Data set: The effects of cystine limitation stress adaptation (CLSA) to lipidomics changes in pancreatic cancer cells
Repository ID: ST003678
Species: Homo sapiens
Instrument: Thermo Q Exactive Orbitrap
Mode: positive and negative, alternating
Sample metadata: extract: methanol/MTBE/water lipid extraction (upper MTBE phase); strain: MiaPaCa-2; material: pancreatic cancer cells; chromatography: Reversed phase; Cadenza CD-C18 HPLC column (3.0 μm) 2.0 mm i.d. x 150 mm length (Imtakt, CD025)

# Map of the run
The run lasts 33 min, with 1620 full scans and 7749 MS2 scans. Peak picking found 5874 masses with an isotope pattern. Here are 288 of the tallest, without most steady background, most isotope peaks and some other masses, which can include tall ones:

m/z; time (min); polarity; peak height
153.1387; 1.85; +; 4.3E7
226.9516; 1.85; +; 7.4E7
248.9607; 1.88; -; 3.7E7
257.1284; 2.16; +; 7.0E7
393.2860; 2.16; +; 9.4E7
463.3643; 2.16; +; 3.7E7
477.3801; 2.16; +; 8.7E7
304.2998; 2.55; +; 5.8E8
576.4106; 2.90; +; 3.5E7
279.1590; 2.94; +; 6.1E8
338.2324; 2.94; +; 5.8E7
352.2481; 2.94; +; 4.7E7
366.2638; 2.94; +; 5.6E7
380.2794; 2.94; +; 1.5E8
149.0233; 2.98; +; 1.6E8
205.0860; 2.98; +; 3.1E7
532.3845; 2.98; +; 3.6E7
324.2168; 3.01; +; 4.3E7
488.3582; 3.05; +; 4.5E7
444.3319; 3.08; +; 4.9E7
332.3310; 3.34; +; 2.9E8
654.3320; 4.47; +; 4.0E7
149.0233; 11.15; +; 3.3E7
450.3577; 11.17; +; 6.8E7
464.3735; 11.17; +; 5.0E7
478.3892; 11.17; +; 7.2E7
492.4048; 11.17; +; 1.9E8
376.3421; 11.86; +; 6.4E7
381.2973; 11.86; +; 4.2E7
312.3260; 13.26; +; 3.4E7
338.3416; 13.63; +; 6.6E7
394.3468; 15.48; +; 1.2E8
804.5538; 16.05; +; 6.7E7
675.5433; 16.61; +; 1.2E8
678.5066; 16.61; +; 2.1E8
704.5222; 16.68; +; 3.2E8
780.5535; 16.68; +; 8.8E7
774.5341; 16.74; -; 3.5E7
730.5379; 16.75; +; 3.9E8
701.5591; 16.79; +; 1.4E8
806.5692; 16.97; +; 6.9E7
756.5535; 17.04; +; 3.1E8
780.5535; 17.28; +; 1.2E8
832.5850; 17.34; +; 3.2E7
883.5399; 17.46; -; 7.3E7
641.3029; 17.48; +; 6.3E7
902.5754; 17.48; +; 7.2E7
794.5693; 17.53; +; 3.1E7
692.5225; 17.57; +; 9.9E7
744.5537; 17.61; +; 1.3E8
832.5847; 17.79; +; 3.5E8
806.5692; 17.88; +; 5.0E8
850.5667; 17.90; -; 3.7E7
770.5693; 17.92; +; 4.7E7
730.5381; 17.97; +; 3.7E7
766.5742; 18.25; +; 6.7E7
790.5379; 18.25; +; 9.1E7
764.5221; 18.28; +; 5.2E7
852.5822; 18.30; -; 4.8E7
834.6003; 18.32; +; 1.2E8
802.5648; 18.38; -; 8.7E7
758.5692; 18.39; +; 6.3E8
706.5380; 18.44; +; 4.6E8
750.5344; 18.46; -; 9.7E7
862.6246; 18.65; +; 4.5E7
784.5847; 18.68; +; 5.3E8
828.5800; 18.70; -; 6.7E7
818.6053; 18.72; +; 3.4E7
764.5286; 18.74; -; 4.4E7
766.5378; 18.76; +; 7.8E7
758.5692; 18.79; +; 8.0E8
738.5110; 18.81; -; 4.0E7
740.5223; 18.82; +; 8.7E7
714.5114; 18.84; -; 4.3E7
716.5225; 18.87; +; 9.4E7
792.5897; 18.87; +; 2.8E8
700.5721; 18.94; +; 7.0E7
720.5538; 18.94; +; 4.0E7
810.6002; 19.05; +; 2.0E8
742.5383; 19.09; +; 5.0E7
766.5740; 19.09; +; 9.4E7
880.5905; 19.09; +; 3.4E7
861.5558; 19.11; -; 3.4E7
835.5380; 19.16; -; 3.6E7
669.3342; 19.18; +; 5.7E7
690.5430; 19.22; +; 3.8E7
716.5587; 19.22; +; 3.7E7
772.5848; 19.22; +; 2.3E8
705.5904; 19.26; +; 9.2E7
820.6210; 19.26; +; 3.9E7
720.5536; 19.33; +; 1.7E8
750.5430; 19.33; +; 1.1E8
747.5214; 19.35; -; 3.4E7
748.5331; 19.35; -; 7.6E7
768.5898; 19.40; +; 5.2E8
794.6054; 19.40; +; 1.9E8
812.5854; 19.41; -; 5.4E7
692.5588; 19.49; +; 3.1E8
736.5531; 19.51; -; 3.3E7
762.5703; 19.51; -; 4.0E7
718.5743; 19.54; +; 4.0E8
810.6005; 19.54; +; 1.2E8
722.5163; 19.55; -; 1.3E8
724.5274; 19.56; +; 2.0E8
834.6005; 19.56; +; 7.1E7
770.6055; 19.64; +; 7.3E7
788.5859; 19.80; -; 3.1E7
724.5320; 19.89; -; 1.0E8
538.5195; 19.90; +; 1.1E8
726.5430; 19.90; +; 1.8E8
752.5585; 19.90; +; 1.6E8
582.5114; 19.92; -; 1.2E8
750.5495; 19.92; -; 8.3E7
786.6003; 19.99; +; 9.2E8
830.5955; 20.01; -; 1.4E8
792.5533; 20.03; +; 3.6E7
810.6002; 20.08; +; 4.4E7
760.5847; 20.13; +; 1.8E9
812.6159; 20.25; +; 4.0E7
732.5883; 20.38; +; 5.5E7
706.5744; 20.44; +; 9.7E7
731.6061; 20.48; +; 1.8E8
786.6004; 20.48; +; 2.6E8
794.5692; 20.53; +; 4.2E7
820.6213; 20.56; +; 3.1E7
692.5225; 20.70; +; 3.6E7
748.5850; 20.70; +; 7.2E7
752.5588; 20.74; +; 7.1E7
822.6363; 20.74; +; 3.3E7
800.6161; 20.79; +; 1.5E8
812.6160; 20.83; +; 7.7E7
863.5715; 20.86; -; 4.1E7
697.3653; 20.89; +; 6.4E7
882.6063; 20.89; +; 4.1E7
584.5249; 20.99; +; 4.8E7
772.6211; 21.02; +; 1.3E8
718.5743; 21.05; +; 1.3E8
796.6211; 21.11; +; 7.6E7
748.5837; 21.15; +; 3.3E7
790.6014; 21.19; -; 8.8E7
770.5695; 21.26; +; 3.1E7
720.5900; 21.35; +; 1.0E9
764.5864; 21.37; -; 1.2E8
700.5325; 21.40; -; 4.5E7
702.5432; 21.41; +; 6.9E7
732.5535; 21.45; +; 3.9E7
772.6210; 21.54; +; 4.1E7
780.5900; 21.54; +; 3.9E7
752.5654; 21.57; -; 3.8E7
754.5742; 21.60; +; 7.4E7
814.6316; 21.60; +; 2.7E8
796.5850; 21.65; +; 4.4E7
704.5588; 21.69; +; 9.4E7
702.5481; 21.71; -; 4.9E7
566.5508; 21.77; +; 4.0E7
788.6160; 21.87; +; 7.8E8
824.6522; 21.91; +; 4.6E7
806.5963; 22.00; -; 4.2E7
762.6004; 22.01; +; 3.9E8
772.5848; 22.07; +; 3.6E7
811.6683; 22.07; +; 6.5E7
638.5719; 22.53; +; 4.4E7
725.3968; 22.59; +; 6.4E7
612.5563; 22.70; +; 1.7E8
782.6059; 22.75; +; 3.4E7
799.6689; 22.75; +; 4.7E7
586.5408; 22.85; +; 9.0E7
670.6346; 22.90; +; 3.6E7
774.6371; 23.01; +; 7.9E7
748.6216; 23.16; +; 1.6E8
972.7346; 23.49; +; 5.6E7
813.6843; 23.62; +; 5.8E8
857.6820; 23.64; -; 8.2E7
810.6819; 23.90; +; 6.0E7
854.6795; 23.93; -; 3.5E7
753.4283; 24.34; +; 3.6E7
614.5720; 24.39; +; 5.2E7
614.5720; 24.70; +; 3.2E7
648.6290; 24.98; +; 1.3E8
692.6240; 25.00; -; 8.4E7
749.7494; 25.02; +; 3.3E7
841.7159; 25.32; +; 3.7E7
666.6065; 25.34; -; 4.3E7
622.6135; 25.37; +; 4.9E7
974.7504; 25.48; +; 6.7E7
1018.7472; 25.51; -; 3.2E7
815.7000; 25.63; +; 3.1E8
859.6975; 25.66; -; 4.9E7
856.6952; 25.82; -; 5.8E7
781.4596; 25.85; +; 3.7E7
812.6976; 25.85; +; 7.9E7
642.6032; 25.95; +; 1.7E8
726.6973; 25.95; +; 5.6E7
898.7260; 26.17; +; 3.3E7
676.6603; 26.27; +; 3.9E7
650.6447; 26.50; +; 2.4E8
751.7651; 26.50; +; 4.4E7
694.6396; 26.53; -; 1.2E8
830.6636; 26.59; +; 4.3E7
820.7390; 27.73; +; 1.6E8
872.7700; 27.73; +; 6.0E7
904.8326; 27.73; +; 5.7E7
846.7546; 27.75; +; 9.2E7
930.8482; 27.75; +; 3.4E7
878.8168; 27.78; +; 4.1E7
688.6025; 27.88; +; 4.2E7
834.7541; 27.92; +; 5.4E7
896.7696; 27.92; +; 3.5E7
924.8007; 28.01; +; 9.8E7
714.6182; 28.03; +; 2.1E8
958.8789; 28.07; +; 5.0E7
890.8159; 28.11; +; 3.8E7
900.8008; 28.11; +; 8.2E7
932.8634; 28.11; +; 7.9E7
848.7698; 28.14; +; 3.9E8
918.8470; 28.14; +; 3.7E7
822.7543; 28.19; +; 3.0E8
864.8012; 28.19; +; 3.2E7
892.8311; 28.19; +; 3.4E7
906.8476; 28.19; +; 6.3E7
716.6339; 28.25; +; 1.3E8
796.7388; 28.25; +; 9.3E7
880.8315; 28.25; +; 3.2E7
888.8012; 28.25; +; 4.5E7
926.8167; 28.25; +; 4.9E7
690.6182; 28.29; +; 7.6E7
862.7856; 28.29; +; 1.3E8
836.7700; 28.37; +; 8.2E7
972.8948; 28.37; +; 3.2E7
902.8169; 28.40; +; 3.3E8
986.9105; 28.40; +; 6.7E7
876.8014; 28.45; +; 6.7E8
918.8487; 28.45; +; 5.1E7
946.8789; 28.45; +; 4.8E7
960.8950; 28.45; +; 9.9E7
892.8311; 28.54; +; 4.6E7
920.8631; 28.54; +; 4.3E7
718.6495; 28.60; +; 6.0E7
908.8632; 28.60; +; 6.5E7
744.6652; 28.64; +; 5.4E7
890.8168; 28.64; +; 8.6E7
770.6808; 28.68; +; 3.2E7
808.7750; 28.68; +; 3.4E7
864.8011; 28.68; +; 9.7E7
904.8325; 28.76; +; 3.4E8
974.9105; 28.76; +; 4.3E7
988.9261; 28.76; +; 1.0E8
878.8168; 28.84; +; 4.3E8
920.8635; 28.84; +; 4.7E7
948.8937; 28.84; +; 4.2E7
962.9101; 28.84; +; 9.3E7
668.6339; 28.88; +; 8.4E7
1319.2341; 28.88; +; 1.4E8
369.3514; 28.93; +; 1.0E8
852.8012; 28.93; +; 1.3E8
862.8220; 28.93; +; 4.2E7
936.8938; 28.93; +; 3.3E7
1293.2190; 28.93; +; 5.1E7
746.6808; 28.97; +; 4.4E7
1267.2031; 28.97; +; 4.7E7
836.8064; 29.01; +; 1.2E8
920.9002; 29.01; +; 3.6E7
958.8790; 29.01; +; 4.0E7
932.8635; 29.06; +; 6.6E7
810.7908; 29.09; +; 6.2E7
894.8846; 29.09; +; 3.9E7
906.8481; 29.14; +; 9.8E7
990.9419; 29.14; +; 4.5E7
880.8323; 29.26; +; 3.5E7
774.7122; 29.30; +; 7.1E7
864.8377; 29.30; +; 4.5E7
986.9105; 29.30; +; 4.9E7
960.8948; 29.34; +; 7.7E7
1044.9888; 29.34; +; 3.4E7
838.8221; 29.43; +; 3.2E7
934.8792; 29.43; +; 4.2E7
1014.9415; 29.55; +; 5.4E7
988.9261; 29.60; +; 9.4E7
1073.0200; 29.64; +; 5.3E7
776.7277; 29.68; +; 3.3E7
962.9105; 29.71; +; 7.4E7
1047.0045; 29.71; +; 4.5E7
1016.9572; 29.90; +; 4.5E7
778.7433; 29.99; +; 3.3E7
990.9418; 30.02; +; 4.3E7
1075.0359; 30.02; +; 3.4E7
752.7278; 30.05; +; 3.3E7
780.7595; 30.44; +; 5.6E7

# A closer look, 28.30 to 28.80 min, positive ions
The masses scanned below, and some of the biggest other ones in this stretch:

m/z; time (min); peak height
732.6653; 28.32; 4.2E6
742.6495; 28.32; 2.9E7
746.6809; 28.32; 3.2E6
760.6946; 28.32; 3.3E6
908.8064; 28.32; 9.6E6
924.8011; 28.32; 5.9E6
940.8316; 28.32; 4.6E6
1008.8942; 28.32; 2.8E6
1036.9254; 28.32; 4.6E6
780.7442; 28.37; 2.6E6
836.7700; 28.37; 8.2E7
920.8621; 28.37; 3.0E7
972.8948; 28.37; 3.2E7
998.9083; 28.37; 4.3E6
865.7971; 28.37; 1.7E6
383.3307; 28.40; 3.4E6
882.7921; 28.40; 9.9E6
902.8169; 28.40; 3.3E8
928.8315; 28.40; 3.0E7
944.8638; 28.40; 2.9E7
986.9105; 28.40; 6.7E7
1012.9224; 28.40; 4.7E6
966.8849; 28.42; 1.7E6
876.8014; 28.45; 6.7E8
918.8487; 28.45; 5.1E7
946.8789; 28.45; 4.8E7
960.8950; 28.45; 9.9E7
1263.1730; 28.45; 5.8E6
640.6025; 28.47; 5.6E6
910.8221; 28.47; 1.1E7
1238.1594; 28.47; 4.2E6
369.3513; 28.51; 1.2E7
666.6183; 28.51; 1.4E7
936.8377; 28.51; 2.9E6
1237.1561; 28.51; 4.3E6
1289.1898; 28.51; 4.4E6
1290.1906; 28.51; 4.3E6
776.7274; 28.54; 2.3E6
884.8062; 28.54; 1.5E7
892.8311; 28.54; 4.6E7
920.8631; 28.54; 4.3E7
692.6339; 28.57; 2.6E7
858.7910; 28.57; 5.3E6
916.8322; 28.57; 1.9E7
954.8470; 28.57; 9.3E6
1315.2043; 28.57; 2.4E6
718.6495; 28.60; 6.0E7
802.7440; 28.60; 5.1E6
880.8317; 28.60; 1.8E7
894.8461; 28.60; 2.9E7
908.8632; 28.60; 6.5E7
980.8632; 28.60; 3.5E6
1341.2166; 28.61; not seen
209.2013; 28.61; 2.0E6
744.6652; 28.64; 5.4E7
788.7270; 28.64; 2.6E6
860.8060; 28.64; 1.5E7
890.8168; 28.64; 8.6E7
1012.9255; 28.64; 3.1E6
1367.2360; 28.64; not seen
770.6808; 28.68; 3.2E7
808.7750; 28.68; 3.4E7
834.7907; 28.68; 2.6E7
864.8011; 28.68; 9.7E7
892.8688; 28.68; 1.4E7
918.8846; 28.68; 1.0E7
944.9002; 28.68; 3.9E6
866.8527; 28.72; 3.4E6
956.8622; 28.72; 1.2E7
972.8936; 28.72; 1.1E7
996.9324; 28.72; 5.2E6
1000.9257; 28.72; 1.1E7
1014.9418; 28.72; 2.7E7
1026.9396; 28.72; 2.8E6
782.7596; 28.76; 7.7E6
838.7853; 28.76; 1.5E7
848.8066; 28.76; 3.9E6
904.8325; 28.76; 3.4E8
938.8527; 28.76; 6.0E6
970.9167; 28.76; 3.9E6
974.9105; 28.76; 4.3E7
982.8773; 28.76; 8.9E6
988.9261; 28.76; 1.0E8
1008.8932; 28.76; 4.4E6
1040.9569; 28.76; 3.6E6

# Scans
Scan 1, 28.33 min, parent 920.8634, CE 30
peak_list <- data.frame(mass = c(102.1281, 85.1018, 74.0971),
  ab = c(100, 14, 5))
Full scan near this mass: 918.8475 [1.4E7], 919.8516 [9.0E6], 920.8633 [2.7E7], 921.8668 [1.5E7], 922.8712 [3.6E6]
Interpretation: Tentative composition C58H114NO6+. Confidence 0.78.
Fragment ions: 85.1018 C6H13+

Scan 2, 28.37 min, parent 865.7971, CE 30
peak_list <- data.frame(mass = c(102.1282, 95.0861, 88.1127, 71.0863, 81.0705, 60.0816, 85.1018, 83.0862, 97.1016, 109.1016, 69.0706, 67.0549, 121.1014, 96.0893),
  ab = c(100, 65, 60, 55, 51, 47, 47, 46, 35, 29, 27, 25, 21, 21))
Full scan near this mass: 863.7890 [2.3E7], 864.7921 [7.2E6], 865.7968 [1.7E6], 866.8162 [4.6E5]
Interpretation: The ion is C53H105N2O6+. Another ion of the same compound would help confirm this. Confidence 0.97.
Fragment ions: 121.1014 C9H13+; 109.1016 C8H13+; 102.1282 C6H16N+; 97.1016 C7H13+; 95.0861 C7H11+; 88.1127 C5H14N+; 85.1018 C6H13+; 83.0862 C6H11+; 81.0705 C6H9+; 71.0863 C5H11+; 69.0706 C5H9+; 67.0549 C5H7+; 60.0816 C3H10N+

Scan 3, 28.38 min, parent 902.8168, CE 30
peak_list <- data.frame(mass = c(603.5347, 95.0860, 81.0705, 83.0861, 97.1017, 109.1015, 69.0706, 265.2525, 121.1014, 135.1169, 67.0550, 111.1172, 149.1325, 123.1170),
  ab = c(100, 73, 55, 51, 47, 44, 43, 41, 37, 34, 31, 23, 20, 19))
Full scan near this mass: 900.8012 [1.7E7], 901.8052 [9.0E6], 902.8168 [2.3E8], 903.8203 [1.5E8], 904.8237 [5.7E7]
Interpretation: Level 3: TG 54:3 | C57H104O6 | [M+NH4]+. Sum composition; the individual chains are not resolved.
Fragment ions: 603.5347 C39H71O4+; 265.2525 C18H33O+; 149.1325 C11H17+; 135.1169 C10H15+; 123.1170 C9H15+; 121.1014 C9H13+; 111.1172 C8H15+; 109.1015 C8H13+; 97.1017 C7H13+; 95.0860 C7H11+; 83.0861 C6H11+; 81.0705 C6H9+; 69.0706 C5H9+; 67.0550 C5H7+

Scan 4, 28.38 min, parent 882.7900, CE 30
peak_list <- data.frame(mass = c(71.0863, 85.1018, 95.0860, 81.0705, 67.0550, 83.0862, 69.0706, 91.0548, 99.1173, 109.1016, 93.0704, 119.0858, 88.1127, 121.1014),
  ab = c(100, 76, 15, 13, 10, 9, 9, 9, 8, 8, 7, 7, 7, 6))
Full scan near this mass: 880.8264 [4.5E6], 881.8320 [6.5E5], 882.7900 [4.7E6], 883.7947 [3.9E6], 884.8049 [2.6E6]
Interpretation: Tentative composition C57H104NO5+.
Fragment ions: 121.1014 C9H13+; 119.0858 C9H11+; 109.1016 C8H13+; 99.1173 C7H15+; 95.0860 C7H11+; 93.0704 C7H9+; 91.0548 C7H7+; 85.1018 C6H13+; 83.0862 C6H11+; 81.0705 C6H9+; 71.0863 C5H11+; 69.0706 C5H9+; 67.0550 C5H7+

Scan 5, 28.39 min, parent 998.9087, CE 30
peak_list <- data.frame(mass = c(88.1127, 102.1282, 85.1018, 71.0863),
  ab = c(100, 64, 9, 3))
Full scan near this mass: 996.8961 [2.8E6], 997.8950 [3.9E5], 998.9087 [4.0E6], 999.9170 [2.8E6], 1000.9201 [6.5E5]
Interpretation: Low-mass fragments fit 102.1282 C6H16N+, 88.1127 C5H14N+, 85.1018 C6H13+.

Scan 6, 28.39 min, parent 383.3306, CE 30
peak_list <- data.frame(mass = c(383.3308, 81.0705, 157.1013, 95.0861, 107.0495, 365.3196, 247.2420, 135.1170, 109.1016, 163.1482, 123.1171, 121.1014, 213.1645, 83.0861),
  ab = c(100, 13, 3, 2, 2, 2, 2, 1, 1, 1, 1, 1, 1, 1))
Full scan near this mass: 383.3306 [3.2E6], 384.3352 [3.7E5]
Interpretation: Tentatively 3,5-cholestadien-7-one, CC(C)CCCC(C)C1CCC2C3C(=O)C=C4C=CCCC4(C)C3CCC12C or a related isomer (C27H42O, [M+H]+). Confidence 0.51.
Chance of each structure for C27H42O [M+H]+: 3,5-cholestadien-7-one, CC(C)CCCC(C)C1CCC2C3C(=O)C=C4C=CCCC4(C)C3CCC12C, p=0.23; CC(C)CCCC(C)C1CCC2C3=CC=C4CC(=O)CCC4(C)C3CCC21C, p=0.20; CC(C)CCCC(C)C1CCC2C3=CC(=O)C4CC=CCC4(C)C3CCC21C, p=0.06; not listed, p=0.51
Fragment ions: 383.3308 C27H43O+ (precursor); 365.3196 C27H41+; 247.2420 C18H31+; 213.1645 C16H21+; 163.1482 C12H19+; 157.1013 C12H13+; 135.1170 C10H15+; 123.1171 C9H15+; 121.1014 C9H13+; 109.1016 C8H13+; 107.0495 C7H7O+; 95.0861 C7H11+; 83.0861 C6H11+; 81.0705 C6H9+

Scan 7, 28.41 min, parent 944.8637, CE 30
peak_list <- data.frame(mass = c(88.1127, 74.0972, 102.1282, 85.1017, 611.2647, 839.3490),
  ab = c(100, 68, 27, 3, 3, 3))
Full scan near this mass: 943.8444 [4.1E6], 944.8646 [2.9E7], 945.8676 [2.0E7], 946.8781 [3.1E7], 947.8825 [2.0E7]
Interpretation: Tentative composition C60H114NO6+. Confidence 0.83.

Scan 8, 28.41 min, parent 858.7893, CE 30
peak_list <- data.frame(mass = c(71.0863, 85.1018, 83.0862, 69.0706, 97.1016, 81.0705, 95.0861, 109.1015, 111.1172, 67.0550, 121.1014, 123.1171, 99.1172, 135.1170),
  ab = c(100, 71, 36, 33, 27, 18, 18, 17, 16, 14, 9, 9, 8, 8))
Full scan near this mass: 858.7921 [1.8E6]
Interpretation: Tentative composition C55H104NO5+. Confidence 0.69.
Fragment ions: 135.1170 C10H15+; 123.1171 C9H15+; 121.1014 C9H13+; 111.1172 C8H15+; 109.1015 C8H13+; 99.1172 C7H15+; 97.1016 C7H13+; 95.0861 C7H11+; 85.1018 C6H13+; 83.0862 C6H11+; 81.0705 C6H9+; 71.0863 C5H11+; 69.0706 C5H9+; 67.0550 C5H7+

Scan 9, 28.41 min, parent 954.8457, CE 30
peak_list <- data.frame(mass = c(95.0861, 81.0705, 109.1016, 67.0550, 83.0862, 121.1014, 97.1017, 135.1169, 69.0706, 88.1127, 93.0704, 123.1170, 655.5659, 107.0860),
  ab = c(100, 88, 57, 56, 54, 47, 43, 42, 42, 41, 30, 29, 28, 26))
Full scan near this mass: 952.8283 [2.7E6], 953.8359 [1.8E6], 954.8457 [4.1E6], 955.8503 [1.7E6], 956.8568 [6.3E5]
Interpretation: The ion is C61H112NO6+. Confidence 1.00. Likely class: Glycerolipids.
Fragment ions: 655.5659 C43H75O4+; 135.1169 C10H15+; 123.1170 C9H15+; 121.1014 C9H13+; 109.1016 C8H13+; 107.0860 C8H11+; 97.1017 C7H13+; 95.0861 C7H11+; 93.0704 C7H9+; 83.0862 C6H11+; 81.0705 C6H9+; 69.0706 C5H9+; 67.0550 C5H7+

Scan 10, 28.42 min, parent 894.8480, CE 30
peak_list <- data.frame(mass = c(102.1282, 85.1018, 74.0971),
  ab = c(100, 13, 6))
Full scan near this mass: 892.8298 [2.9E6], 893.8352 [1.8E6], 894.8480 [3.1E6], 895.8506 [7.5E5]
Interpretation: Tentative composition C56H112NO6+. Confidence 0.78.
Fragment ions: 85.1018 C6H13+

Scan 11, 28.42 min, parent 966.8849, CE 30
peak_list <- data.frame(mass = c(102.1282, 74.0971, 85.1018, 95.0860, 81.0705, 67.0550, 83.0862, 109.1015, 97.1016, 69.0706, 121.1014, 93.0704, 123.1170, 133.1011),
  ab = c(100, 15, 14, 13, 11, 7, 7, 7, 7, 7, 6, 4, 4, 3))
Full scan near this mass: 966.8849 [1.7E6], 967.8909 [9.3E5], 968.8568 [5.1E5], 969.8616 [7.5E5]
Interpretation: Tentative composition C63H116NO5+. Another ion of the same compound would help confirm this. Confidence 0.82.
Fragment ions: 121.1014 C9H13+; 109.1015 C8H13+; 102.1282 C6H16N+; 97.1016 C7H13+; 95.0860 C7H11+; 93.0704 C7H9+; 85.1018 C6H13+; 83.0862 C6H11+; 81.0705 C6H9+; 74.0971 C4H12N+; 69.0706 C5H9+; 67.0550 C5H7+

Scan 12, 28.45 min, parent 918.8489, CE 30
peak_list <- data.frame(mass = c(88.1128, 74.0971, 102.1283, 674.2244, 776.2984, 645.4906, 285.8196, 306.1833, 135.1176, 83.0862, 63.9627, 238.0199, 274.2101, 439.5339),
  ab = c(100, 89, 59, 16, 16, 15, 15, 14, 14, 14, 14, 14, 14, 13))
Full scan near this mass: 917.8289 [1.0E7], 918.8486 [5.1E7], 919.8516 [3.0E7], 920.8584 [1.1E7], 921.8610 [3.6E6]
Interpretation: The ion is C58H112NO6+. Confidence 0.92.
Fragment ions: 306.1833 C18H26O4+•; 135.1176 C10H15+; 83.0862 C6H11+

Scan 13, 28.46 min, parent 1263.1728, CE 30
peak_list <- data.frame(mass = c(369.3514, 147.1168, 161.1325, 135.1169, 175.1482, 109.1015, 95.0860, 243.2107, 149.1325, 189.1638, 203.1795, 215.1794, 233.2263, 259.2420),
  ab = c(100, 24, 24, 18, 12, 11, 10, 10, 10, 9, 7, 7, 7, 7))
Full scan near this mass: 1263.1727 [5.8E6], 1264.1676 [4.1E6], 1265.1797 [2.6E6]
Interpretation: [2M+NH4]+ of CE 16:1, C43H74O2. Another ion of the same compound would help confirm this. Confidence 0.91.
Fragment ions: 369.3514 C27H45+; 259.2420 C19H31+; 243.2107 C18H27+; 233.2263 C17H29+; 215.1794 C16H23+; 203.1795 C15H23+; 189.1638 C14H21+; 175.1482 C13H19+; 161.1325 C12H17+; 149.1325 C11H17+; 147.1168 C11H15+; 135.1169 C10H15+; 109.1015 C8H13+; 95.0860 C7H11+

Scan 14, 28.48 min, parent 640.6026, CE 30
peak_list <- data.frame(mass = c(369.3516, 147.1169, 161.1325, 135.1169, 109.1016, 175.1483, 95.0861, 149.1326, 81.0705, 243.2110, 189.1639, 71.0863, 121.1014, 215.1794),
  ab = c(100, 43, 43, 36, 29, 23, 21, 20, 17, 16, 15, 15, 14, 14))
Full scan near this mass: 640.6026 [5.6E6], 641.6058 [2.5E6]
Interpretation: Appears at about the same time as scan 13, and the two masses fit one molecule, C43H74O2, as [2M+NH4]+ there and [M+NH4]+ here. Lipid: CE 16:1 (C43H74O2, [M+NH4]+). The chain is known only by its carbons and double bonds.
Fragment ions: 369.3516 C27H45+; 243.2110 C18H27+; 215.1794 C16H23+; 189.1639 C14H21+; 175.1483 C13H19+; 161.1325 C12H17+; 149.1326 C11H17+; 147.1169 C11H15+; 135.1169 C10H15+; 121.1014 C9H13+; 109.1016 C8H13+; 95.0861 C7H11+; 81.0705 C6H9+; 71.0863 C5H11+

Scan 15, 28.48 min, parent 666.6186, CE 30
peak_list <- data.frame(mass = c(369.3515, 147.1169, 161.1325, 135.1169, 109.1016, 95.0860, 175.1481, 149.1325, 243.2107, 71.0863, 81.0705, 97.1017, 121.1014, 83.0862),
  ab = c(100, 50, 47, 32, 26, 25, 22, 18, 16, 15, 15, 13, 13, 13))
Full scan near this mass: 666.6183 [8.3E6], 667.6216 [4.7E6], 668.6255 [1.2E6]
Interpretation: [M+NH4]+ of CE 18:2, C45H76O2 (rule-based lipid annotation).
Fragment ions: 369.3515 C27H45+; 243.2107 C18H27+; 175.1481 C13H19+; 161.1325 C12H17+; 149.1325 C11H17+; 147.1169 C11H15+; 135.1169 C10H15+; 121.1014 C9H13+; 109.1016 C8H13+; 97.1017 C7H13+; 95.0860 C7H11+; 83.0862 C6H11+; 81.0705 C6H9+; 71.0863 C5H11+

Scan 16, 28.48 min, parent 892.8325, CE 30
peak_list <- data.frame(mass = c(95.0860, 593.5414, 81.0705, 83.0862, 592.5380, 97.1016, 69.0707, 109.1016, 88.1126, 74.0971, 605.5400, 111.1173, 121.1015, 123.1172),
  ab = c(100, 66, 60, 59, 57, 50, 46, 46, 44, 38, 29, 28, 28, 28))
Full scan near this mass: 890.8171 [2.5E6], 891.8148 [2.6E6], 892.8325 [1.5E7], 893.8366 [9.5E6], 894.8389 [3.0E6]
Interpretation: The ion is C56H110NO6+. Confidence 0.99. Likely class: Glycerolipids.
Fragment ions: 605.5400 C38H71NO4+•; 123.1172 C9H15+; 121.1015 C9H13+; 111.1173 C8H15+; 109.1016 C8H13+; 97.1016 C7H13+; 95.0860 C7H11+; 83.0862 C6H11+; 81.0705 C6H9+; 69.0707 C5H9+

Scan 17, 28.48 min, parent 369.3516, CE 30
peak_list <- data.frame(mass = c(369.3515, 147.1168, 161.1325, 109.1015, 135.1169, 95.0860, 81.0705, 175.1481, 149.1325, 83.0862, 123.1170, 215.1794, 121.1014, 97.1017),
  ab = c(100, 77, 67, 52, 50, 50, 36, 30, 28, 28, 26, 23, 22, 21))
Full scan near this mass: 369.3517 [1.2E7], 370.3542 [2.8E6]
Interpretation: The ion is C27H45+. May be an in-source fragment. Confidence 1.00.
Fragment ions: 369.3515 C27H45+ (precursor); 215.1794 C16H23+; 175.1481 C13H19+; 161.1325 C12H17+; 149.1325 C11H17+; 147.1168 C11H15+; 135.1169 C10H15+; 123.1170 C9H15+; 121.1014 C9H13+; 109.1015 C8H13+; 97.1017 C7H13+; 95.0860 C7H11+; 83.0862 C6H11+; 81.0705 C6H9+

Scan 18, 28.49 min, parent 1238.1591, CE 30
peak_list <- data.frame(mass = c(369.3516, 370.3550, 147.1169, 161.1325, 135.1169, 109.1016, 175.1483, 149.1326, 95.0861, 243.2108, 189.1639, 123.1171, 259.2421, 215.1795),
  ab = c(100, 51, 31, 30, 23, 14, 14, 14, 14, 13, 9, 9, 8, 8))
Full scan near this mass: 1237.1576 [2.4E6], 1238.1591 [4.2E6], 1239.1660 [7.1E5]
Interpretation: Low-mass fragments fit 161.1325 C12H17+, 149.1326 C11H17+, 147.1169 C11H15+, 135.1169 C10H15+, 123.1171 C9H15+, 109.1016 C8H13+, 95.0861 C7H11+.

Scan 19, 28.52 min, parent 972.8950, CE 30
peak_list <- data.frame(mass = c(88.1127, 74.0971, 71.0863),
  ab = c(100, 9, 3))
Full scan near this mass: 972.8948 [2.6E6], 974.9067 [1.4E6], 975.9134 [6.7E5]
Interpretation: Tentative composition C62H118NO6+. Confidence 0.86.

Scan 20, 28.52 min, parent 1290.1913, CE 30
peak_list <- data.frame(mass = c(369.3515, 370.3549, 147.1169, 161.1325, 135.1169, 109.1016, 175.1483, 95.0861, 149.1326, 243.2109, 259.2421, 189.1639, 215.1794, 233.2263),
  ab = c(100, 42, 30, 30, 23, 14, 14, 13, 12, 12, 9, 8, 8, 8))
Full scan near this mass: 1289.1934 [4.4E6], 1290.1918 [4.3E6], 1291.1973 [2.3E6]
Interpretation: Low-mass fragments fit 161.1325 C12H17+, 149.1326 C11H17+, 147.1169 C11H15+, 135.1169 C10H15+, 109.1016 C8H13+, 95.0861 C7H11+.

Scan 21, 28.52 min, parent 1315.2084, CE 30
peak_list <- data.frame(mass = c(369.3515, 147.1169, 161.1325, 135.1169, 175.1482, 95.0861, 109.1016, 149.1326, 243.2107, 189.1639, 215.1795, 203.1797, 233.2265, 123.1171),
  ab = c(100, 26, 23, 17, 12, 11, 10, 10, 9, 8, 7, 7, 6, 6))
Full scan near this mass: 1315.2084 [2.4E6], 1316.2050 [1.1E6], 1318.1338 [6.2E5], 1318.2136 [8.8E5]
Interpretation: [2M+NH4]+ of CE 18:2, C45H76O2. Another ion of the same compound would help confirm this. Confidence 0.91.
Fragment ions: 369.3515 C27H45+; 243.2107 C18H27+; 233.2265 C17H29+; 215.1795 C16H23+; 203.1797 C15H23+; 189.1639 C14H21+; 175.1482 C13H19+; 161.1325 C12H17+; 149.1326 C11H17+; 147.1169 C11H15+; 135.1169 C10H15+; 123.1171 C9H15+; 109.1016 C8H13+; 95.0861 C7H11+

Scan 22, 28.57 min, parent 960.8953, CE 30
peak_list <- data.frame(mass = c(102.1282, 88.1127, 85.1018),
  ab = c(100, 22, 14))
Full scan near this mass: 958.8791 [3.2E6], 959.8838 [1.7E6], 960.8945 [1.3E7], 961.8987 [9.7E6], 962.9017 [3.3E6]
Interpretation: Tentative composition C61H118NO6+. Confidence 0.59.
Fragment ions: 85.1018 C6H13+

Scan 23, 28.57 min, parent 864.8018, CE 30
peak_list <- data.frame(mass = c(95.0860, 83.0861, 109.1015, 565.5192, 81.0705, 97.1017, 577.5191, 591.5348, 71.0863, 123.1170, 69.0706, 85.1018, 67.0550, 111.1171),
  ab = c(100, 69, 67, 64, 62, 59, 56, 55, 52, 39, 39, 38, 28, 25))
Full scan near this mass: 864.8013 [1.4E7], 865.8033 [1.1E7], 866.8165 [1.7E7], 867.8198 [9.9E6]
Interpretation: [M+NH4]+ of TG 51:1, C54H102O6 (rule-based lipid annotation).
Fragment ions: 591.5348 C38H71O4+; 577.5191 C37H69O4+; 565.5192 C36H69O4+; 123.1170 C9H15+; 111.1171 C8H15+; 109.1015 C8H13+; 97.1017 C7H13+; 95.0860 C7H11+; 85.1018 C6H13+; 83.0861 C6H11+; 81.0705 C6H9+; 71.0863 C5H11+; 69.0706 C5H9+; 67.0550 C5H7+

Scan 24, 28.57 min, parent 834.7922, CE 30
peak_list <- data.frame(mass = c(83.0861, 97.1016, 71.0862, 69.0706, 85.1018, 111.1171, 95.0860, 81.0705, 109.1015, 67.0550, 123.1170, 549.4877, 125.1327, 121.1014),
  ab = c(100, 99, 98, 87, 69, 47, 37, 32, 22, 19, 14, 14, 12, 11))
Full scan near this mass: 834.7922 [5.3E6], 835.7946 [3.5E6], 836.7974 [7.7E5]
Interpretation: Likely formula C53H100O5 ([M+NH4]+, ion C53H104NO5+). Confidence 0.97.
Fragment ions: 549.4877 C35H65O4+; 125.1327 C9H17+; 123.1170 C9H15+; 121.1014 C9H13+; 111.1171 C8H15+; 109.1015 C8H13+; 97.1016 C7H13+; 95.0860 C7H11+; 85.1018 C6H13+; 83.0861 C6H11+; 81.0705 C6H9+; 71.0862 C5H11+; 69.0706 C5H9+; 67.0550 C5H7+

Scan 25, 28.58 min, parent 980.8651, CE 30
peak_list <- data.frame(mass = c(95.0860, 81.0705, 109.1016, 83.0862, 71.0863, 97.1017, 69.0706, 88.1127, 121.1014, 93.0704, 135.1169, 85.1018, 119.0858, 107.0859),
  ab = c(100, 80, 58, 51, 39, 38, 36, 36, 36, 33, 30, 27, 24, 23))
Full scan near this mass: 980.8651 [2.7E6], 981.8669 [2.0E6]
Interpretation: The ion is C63H114NO6+. Confidence 0.93.
Fragment ions: 135.1169 C10H15+; 121.1014 C9H13+; 119.0858 C9H11+; 109.1016 C8H13+; 107.0859 C8H11+; 97.1017 C7H13+; 95.0860 C7H11+; 93.0704 C7H9+; 85.1018 C6H13+; 83.0862 C6H11+; 81.0705 C6H9+; 71.0863 C5H11+; 69.0706 C5H9+

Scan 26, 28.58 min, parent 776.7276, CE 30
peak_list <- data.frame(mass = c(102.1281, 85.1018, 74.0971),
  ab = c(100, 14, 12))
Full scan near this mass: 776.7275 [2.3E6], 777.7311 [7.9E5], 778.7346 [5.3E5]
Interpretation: Tentative composition C53H94NO2+. Confidence 0.53.
Fragment ions: 85.1018 C6H13+

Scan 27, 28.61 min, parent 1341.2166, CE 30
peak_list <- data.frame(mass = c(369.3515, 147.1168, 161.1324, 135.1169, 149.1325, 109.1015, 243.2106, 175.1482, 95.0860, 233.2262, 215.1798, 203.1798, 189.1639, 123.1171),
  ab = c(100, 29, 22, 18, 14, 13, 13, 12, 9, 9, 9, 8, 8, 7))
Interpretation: Low-mass fragments fit 161.1324 C12H17+, 149.1325 C11H17+, 147.1168 C11H15+, 135.1169 C10H15+, 123.1171 C9H15+, 109.1015 C8H13+, 95.0860 C7H11+.

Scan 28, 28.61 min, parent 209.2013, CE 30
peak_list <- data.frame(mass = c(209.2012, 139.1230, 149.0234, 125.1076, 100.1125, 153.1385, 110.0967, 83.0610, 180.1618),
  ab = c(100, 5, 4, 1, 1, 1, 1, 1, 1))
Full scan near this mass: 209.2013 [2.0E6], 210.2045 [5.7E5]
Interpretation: Tentative composition C13H25N2+. Confidence 0.87.
Fragment ions: 209.2012 C13H25N2+ (precursor); 153.1385 C9H17N2+; 139.1230 C8H15N2+; 125.1076 C7H13N2+; 110.0967 C7H12N+; 100.1125 C6H14N+; 83.0610 C4H7N2+

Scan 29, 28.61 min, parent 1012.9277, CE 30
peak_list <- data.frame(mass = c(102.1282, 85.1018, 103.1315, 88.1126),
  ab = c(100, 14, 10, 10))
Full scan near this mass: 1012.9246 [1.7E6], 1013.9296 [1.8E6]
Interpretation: Tentative composition C65H122NO6+. Confidence 0.88. Likely class: Glycerolipids.
Fragment ions: 85.1018 C6H13+

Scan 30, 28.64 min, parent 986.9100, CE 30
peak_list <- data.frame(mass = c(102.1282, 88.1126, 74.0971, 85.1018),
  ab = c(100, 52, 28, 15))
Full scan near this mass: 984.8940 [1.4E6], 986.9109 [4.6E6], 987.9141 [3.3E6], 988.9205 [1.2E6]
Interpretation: Tentative composition C63H120NO6+. Confidence 0.65.
Fragment ions: 85.1018 C6H13+

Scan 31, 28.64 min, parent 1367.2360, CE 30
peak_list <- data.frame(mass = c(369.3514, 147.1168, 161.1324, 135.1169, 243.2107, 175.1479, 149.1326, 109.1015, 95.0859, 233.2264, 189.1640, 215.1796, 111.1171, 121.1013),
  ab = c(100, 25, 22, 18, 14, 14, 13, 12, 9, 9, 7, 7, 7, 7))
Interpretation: Likely the lipid CE 20:3 (C47H78O2, [2M+NH4]+). Another ion of the same compound would help confirm this. Confidence 0.78.
Fragment ions: 369.3514 C27H45+; 243.2107 C18H27+; 233.2264 C17H29+; 215.1796 C16H23+; 189.1640 C14H21+; 175.1479 C13H19+; 161.1324 C12H17+; 149.1326 C11H17+; 147.1168 C11H15+; 135.1169 C10H15+; 121.1013 C9H13+; 111.1171 C8H15+; 109.1015 C8H13+; 95.0859 C7H11+

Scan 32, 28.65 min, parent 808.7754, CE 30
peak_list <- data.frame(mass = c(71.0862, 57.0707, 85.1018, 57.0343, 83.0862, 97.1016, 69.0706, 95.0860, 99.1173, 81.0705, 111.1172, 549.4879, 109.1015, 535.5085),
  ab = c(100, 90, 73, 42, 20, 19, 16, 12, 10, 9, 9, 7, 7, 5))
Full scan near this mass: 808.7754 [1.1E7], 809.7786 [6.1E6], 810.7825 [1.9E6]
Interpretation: Likely formula C51H98O5 ([M+NH4]+, ion C51H102NO5+). Confidence 0.98.
Fragment ions: 535.5085 C35H67O3+; 111.1172 C8H15+; 109.1015 C8H13+; 99.1173 C7H15+; 97.1016 C7H13+; 95.0860 C7H11+; 85.1018 C6H13+; 83.0862 C6H11+; 81.0705 C6H9+; 71.0862 C5H11+; 69.0706 C5H9+; 57.0707 C4H9+; 57.0343 C3H5O+

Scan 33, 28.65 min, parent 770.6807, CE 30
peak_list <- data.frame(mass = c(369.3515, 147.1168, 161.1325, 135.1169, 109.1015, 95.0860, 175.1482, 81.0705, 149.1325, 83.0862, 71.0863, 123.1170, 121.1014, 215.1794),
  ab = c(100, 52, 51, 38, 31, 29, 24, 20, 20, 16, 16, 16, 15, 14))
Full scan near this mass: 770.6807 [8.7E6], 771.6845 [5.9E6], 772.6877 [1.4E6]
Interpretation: Likely formula C53H84O2 ([M+NH4]+, ion C53H88NO2+). Confidence 0.94.
Fragment ions: 369.3515 C27H45+; 215.1794 C16H23+; 175.1482 C13H19+; 161.1325 C12H17+; 149.1325 C11H17+; 147.1168 C11H15+; 135.1169 C10H15+; 123.1170 C9H15+; 121.1014 C9H13+; 109.1015 C8H13+; 95.0860 C7H11+; 83.0862 C6H11+; 81.0705 C6H9+; 71.0863 C5H11+

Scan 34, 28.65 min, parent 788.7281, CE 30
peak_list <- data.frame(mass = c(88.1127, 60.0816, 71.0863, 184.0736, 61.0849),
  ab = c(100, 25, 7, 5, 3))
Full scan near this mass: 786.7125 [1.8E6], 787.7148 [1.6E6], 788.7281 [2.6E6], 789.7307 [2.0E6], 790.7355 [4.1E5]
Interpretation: Low-mass fragments fit 88.1127 C5H14N+, 71.0863 C5H11+.

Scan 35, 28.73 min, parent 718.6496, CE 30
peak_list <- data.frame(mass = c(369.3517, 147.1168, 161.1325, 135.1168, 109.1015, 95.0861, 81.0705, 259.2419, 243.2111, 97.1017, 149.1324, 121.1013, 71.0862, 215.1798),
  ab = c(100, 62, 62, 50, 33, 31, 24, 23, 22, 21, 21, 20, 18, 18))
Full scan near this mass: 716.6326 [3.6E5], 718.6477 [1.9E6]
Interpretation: [M+NH4]+ of CE 22:4, C49H80O2 (rule-based lipid annotation). The chain is known only by its carbons and double bonds.
Fragment ions: 369.3517 C27H45+; 259.2419 C19H31+; 243.2111 C18H27+; 215.1798 C16H23+; 161.1325 C12H17+; 149.1324 C11H17+; 147.1168 C11H15+; 135.1168 C10H15+; 121.1013 C9H13+; 109.1015 C8H13+; 97.1017 C7H13+; 95.0861 C7H11+; 81.0705 C6H9+; 71.0862 C5H11+

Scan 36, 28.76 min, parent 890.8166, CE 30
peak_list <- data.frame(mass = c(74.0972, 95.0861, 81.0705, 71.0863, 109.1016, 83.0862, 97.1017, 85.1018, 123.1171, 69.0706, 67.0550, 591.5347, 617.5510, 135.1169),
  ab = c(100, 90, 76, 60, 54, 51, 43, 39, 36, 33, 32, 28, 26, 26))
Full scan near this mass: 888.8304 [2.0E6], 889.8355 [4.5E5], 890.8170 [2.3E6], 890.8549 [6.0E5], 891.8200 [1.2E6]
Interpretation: The ion is C56H108NO6+. Confidence 0.99.
Fragment ions: 617.5510 C40H73O4+; 591.5347 C38H71O4+; 135.1169 C10H15+; 123.1171 C9H15+; 109.1016 C8H13+; 97.1017 C7H13+; 95.0861 C7H11+; 85.1018 C6H13+; 83.0862 C6H11+; 81.0705 C6H9+; 71.0863 C5H11+; 69.0706 C5H9+; 67.0550 C5H7+

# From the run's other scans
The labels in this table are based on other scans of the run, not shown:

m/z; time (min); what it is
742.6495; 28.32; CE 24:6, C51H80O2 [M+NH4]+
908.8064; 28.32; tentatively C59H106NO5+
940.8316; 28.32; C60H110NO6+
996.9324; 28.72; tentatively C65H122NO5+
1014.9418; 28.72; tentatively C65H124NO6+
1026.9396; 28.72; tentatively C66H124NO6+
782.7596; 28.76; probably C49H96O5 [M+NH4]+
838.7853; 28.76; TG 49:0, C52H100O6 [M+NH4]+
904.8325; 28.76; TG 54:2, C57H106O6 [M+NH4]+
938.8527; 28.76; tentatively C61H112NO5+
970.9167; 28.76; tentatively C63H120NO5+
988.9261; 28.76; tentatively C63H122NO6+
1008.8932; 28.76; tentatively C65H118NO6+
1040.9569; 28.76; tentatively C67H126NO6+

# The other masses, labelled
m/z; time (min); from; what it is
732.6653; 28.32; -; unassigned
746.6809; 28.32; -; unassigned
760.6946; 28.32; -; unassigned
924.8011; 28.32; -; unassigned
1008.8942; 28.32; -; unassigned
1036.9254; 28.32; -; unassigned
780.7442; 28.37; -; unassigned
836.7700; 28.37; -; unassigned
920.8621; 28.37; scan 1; tentatively C58H114NO6+
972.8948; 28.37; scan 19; tentatively C62H118NO6+
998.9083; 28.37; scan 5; unassigned
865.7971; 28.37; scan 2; probably C53H105N2O6+
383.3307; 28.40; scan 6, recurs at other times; tentatively 3,5-cholestadien-7-one or an isomer, C27H42O [M+H]+ (perhaps background, or a peak's tail)
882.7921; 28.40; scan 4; tentatively C57H104NO5+
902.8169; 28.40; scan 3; TG 54:3, C57H104O6 [M+NH4]+
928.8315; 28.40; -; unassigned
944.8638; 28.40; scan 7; tentatively C60H114NO6+
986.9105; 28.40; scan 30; tentatively C63H120NO6+
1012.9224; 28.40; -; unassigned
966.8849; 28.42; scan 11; tentatively C63H116NO5+
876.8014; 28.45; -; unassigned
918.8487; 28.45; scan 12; C58H112NO6+
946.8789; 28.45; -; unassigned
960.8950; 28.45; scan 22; tentatively C61H118NO6+
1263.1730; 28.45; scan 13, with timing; probably [2M+NH4]+ of the molecule that gives 640.6025 (CE 16:1)
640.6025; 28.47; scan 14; CE 16:1, C43H74O2 [M+NH4]+
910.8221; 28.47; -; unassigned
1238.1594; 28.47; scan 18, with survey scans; probably an isotope peak of 1237.1561
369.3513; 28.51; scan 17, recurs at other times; C27H45+ (perhaps background, or a peak's tail)
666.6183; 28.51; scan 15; CE 18:2, C45H76O2 [M+NH4]+
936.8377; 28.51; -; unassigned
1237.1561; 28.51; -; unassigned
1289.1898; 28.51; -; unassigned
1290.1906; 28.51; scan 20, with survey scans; probably an isotope peak of 1289.1898
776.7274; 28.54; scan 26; tentatively C53H94NO2+
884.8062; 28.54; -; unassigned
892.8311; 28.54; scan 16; C56H110NO6+
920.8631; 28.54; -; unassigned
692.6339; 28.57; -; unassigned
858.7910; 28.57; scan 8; tentatively C55H104NO5+
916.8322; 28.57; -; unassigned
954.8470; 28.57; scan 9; C61H112NO6+
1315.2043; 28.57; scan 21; likely CE 18:2, C45H76O2 [2M+NH4]+
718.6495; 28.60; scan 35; CE 22:4, C49H80O2 [M+NH4]+
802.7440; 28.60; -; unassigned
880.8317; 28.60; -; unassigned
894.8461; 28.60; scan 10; tentatively C56H112NO6+
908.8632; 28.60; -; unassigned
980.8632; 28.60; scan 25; C63H114NO6+
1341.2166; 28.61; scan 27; unassigned
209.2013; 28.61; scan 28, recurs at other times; tentatively C13H25N2+ (perhaps background, or a peak's tail)
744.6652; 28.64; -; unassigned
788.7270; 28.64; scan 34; unassigned
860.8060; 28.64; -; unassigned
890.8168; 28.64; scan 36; C56H108NO6+
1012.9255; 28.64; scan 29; tentatively C65H122NO6+
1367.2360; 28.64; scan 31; likely CE 20:3, C47H78O2 [2M+NH4]+ (not in the survey scan, so doubtful)
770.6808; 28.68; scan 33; probably C53H84O2 [M+NH4]+
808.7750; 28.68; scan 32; probably C51H98O5 [M+NH4]+
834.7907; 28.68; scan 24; probably C53H100O5 [M+NH4]+
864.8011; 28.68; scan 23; TG 51:1, C54H102O6 [M+NH4]+
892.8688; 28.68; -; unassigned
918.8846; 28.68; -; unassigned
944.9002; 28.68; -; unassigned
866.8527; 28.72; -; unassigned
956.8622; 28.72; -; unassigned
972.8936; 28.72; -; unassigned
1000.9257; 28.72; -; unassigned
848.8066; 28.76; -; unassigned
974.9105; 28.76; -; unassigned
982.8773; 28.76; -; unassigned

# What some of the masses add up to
- At 28.47 min, 2 masses probably come from one molecule, CE 16:1 (C43H74O2): 640.6025 [M+NH4]+ and 1263.1730 [2M+NH4]+.